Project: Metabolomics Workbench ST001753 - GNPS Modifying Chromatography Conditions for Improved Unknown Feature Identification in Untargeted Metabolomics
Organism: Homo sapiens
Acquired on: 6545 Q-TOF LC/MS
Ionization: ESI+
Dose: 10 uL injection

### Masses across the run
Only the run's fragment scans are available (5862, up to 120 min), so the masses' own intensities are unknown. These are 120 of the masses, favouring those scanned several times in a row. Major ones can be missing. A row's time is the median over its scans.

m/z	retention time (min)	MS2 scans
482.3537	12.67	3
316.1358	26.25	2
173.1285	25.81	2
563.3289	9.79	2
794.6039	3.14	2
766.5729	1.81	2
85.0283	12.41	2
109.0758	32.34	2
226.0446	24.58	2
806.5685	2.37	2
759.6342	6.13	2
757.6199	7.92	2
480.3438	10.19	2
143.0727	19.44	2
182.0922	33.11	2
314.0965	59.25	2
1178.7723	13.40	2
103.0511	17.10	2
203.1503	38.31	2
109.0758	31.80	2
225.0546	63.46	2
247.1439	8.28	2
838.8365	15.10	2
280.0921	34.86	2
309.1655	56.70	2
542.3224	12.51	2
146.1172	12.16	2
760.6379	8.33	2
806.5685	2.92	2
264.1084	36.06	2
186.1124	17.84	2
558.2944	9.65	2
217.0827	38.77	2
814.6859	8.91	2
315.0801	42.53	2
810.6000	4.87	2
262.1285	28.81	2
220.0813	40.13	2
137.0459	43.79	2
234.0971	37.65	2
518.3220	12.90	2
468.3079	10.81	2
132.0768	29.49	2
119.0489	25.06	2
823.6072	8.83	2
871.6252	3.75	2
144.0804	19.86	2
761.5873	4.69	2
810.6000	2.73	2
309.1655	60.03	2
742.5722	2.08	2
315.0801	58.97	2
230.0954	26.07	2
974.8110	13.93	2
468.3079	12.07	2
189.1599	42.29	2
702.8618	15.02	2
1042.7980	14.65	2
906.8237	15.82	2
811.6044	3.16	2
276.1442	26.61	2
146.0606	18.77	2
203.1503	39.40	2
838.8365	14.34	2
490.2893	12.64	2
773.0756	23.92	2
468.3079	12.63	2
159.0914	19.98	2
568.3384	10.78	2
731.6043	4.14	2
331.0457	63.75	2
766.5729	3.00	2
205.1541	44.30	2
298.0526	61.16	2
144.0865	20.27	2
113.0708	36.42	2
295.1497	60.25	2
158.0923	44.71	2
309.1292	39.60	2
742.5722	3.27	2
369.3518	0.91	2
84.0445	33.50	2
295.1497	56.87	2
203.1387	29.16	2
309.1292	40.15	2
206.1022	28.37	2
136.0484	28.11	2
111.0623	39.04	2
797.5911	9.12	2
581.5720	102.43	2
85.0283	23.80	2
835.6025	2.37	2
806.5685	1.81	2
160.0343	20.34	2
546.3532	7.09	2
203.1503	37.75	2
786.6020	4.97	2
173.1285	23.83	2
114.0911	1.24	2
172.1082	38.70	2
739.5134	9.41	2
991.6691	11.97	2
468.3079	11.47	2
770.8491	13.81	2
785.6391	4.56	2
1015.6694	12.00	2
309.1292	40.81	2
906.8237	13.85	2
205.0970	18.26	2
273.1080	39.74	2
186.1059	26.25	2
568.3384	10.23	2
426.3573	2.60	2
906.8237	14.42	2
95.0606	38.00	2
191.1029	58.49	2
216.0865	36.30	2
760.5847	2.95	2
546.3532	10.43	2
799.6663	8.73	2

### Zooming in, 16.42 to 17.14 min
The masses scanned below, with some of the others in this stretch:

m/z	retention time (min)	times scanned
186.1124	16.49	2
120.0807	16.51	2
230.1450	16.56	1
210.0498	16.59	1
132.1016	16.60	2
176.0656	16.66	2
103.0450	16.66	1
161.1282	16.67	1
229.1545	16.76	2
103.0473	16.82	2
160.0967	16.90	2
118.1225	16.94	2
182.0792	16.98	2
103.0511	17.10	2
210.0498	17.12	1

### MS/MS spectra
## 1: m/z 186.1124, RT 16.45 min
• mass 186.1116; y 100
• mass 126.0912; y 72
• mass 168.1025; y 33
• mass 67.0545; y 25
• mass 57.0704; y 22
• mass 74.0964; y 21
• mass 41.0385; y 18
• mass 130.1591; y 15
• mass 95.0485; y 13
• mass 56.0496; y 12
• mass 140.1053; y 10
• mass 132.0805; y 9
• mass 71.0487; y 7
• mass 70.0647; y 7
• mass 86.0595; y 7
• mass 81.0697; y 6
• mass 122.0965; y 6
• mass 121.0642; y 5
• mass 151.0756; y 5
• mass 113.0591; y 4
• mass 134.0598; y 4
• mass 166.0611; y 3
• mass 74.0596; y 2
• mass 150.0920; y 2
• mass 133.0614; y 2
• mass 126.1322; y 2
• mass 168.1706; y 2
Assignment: Ion formula C9H16NO3+; adduct and structure open. Confidence 0.92.
Peak formulas, by exact mass:
186.1116 C9H16NO3+ (precursor)
168.1025 C9H14NO2+ (loss of H2O)
151.0756 C9H11O2+ (loss of H2O + NH3)
134.0598 C8H8NO+
132.0805 C9H10N+ (loss of 3 H2O)
126.0912 C7H12NO+ (loss of C2H4O2)
122.0965 C8H12N+ (loss of CH2O2 + H2O)
121.0642 C8H9O+
113.0591 C6H9O2+ (loss of C3H7NO)
95.0485 C6H7O+ (loss of C3H9NO2)
86.0595 C4H8NO+
81.0697 C6H9+
74.0964 C4H12N+
71.0487 C4H7O+
70.0647 C4H8N+
67.0545 C5H7+
57.0704 C4H9+
56.0496 C3H6N+
41.0385 C3H5+

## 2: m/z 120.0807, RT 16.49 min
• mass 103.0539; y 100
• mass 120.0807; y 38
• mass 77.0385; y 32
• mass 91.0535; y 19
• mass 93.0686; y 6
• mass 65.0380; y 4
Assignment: Ion formula C8H10N+; adduct and structure open. May be an in-source fragment. Confidence 1.00.
Peak formulas, by exact mass:
120.0807 C8H10N+ (precursor)
103.0539 C8H7+ (loss of NH3)
91.0535 C7H7+ (loss of CH3N)
77.0385 C6H5+ (loss of C2H5N)
65.0380 C5H5+ (loss of C3H5N)

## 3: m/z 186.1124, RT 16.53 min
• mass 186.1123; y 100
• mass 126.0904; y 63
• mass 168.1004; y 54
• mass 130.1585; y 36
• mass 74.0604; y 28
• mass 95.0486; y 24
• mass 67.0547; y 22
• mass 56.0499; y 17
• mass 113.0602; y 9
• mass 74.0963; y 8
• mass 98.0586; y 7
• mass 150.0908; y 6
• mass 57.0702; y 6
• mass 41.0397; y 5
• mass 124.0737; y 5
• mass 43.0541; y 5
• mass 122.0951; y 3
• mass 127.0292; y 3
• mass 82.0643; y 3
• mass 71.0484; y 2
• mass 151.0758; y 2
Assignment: C9H16NO3+; most likely C9H15NO3 as [M+H]+. No structure assigned. Confidence 0.86.
Structure candidates for C9H15NO3 [M+H]+, most likely first:
Ecgonine, CN1C2CCC1C(C(=O)O)C(O)C2: 0.12
not listed: 0.88
Peak formulas, by exact mass:
186.1123 C9H16NO3+ (precursor)
150.0908 C9H12NO+ (loss of 2 H2O)
126.0904 C7H12NO+ (loss of C2H4O2)
113.0602 C6H9O2+ (loss of C3H7NO)
95.0486 C6H7O+ (loss of C3H9NO2)
74.0963 C4H12N+
74.0604 C3H8NO+
67.0547 C5H7+
57.0702 C4H9+
56.0499 C3H6N+
43.0541 C3H7+

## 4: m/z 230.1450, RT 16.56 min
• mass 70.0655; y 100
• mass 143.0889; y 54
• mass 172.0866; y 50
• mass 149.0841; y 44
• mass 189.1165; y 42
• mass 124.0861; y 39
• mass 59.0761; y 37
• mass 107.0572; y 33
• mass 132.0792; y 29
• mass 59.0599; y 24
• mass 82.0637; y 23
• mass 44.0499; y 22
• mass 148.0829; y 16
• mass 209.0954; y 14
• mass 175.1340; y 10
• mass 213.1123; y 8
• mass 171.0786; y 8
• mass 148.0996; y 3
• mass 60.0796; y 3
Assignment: Not annotated.

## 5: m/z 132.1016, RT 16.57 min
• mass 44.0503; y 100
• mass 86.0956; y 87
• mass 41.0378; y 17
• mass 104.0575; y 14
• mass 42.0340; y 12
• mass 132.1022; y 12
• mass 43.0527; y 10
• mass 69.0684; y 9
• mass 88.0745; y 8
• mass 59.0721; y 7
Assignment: C6H14NO2+; most likely C6H13NO2 as [M+H]+. No structure assigned. The call may need more than this one scan. Confidence 0.70.
Structure candidates for C6H13NO2 [M+H]+, most likely first:
Isoleucine, CCC(C)C(N)C(=O)O: 0.47
Leucine, CC(C)CC(N)C(=O)O: 0.11
not listed: 0.42
Peak formulas, by exact mass:
132.1022 C6H14NO2+ (precursor)
86.0956 C5H12N+ (loss of CH2O2)
44.0503 C2H6N+ (loss of C4H8O2)
42.0340 C2H4N+ (loss of C4H10O2)
41.0378 C3H5+ (loss of C3H9NO2)

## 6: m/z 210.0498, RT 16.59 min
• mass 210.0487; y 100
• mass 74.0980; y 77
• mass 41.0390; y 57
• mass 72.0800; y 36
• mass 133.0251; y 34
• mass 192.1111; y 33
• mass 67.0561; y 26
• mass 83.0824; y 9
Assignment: Low-mass fragments fit 41.0390 C3H5+.

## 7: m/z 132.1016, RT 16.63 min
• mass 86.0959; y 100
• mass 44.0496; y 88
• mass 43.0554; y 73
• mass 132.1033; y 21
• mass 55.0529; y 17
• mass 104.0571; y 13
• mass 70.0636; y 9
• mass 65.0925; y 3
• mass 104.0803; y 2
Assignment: Neutral losses: CH2O2 to 86.0959. Low-mass fragments fit 86.0959 C5H12N+, 44.0496 C2H6N+.

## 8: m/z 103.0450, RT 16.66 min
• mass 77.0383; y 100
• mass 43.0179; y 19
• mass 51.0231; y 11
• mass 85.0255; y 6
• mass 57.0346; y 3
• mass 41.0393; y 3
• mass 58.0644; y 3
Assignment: No confident match or formula.

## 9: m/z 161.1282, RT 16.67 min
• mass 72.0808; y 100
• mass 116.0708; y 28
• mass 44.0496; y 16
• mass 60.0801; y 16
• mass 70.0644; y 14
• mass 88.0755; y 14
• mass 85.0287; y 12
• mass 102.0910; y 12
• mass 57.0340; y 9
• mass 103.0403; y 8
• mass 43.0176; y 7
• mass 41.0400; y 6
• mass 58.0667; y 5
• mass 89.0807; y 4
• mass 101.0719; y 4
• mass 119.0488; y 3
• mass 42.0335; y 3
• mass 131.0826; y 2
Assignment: Ion formula C7H17N2O2+; adduct and structure open. Confidence 0.99. Class: Carboxylic acids and derivatives.
Peak formulas, by exact mass:
116.0708 C5H10NO2+ (loss of C2H7N)
102.0910 C5H12NO+ (loss of C2H5NO)
88.0755 C4H10NO+ (loss of C3H7NO)
85.0287 C4H5O2+
72.0808 C4H10N+ (loss of C3H7NO2)
70.0644 C4H8N+ (loss of C3H9NO2)
60.0801 C3H10N+
57.0340 C3H5O+
44.0496 C2H6N+
43.0176 C2H3O+

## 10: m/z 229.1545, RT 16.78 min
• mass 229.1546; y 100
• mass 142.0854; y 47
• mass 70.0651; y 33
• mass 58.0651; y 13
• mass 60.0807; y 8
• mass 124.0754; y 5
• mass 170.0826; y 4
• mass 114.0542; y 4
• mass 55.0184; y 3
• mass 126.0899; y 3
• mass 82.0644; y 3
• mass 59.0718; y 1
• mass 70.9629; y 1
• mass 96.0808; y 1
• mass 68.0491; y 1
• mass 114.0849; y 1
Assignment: [M]+ of C11H21N2O3; best candidate, uncertain: Tmap, CC(C(=O)N1CCCC1C(=O)[O-])[N+](C)(C)C. Confidence 0.70. Class: Carboxylic acids and derivatives.
Structure candidates for C11H20N2O3 [M]+, most likely first:
Tmap, CC(C(=O)N1CCCC1C(=O)[O-])[N+](C)(C)C: 0.70
not listed: 0.30
Peak formulas, by exact mass:
229.1546 C11H21N2O3+ (precursor)
142.0854 C7H12NO2+ (loss of C4H9NO)
124.0754 C7H10NO+
114.0542 C5H8NO2+
82.0644 C5H8N+
70.0651 C4H8N+
60.0807 C3H10N+
58.0651 C3H8N+
55.0184 C3H3O+

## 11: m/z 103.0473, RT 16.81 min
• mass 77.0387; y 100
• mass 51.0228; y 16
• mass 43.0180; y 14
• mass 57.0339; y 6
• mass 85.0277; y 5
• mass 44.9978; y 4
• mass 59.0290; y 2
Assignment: Not annotated.

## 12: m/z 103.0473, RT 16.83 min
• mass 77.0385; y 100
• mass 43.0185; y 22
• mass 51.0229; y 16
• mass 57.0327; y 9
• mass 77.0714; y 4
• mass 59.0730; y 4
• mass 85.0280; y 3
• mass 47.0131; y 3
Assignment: No annotation.

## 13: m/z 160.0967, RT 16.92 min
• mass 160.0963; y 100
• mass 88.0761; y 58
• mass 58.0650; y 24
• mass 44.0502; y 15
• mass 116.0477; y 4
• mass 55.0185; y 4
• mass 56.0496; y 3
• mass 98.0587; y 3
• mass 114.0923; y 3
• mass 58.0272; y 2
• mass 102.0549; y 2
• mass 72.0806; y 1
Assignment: [M+H]+ of C7H13NO3, probably Betonicine, C[N+]1(C)CC(O)CC1C(=O)[O-]. Confidence 0.84.
Structure candidates, most likely first:
Betonicine, C[N+]1(C)CC(O)CC1C(=O)[O-] as [M+H]+: 0.84
4-methyl-1,4-oxazepane-6-carboxylic acid, CN1CCOCC(C(=O)O)C1 as [M+H]+: 0.05
4-hydroxy-1,1-dimethyl-3-pyrrolidin-1-iumcarboxylic acid, C[N+]1(C)CC(O)C(C(=O)O)C1 as [M]+: 0.04
not listed: 0.07
Peak formulas, by exact mass:
160.0963 C7H14NO3+ (precursor)
88.0761 C4H10NO+ (loss of C3H4O2)
58.0650 C3H8N+ dimethyliminium
56.0496 C3H6N+
55.0185 C3H3O+
44.0502 C2H6N+

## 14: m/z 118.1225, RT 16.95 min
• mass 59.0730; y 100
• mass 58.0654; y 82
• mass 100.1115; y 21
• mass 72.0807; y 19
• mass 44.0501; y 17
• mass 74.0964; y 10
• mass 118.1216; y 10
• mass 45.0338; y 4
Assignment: [M+H]+ of C6H15NO, probably N,N-Diethylethanolamine, CCN(CC)CCO. Confidence 0.80. Class: Organonitrogen compounds.
Structure candidates for C6H15NO [M+H]+, most likely first:
N,N-Diethylethanolamine, CCN(CC)CCO: 0.80
not listed: 0.20
Peak formulas, by exact mass:
118.1216 C6H16NO+ (precursor)
100.1115 C6H14N+ (loss of H2O)
74.0964 C4H12N+ (loss of C2H4O)
72.0807 C4H10N+ (loss of C2H6O)
58.0654 C3H8N+ (loss of C3H8O)
44.0501 C2H6N+ (loss of C4H10O)

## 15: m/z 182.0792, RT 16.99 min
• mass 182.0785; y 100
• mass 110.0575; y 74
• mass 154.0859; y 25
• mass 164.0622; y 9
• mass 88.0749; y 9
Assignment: [M+Na]+ of C7H13NO3; best candidate, uncertain: Betonicine, C[N+]1(C)CC(O)CC1C(=O)[O-]. This ion alone may not settle the call. Confidence 0.64.
Peak formulas, by exact mass:
182.0785 C7H13NNaO3+ (precursor)
110.0575 C4H9NNaO+ (loss of C3H4O2)
88.0749 C4H10NO+ (loss of C3H3NaO2)

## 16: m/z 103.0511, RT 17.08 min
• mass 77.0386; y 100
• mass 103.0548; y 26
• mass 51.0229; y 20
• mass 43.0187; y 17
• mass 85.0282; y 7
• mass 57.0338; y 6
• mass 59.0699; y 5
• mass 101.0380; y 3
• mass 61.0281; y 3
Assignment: Low-mass fragments fit 57.0338 C3H5O+, 51.0229 C4H3+.

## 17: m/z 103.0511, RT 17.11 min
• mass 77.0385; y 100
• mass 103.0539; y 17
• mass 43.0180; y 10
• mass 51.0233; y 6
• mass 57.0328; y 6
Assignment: Low-mass fragments fit 57.0328 C3H5O+, 51.0233 C4H3+, 43.0180 C2H3O+.

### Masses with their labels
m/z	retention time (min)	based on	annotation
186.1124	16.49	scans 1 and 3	probably C9H15NO3 [M+H]+
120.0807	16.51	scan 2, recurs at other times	C8H10N+ (perhaps background, or a peak's tail)
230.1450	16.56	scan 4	unassigned
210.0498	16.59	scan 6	unassigned
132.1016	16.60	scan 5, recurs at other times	probably C6H13NO2 [M+H]+ (perhaps background, or a peak's tail)
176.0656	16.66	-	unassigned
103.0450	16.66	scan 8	unassigned
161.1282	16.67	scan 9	C7H17N2O2+
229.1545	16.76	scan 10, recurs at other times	tentatively Tmap, C11H21N2O3 [M]+ (perhaps background, or a peak's tail)
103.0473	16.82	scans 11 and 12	unassigned
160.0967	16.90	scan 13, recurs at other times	likely Betonicine, C7H13NO3 [M+H]+ (perhaps background, or a peak's tail)
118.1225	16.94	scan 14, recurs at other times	likely N,N-Diethylethanolamine, C6H15NO [M+H]+, usually a lab contaminant (perhaps background, or a peak's tail)
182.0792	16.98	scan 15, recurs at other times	tentatively Betonicine, C7H13NO3 [M+Na]+ (perhaps background, or a peak's tail)
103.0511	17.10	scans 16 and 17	unassigned
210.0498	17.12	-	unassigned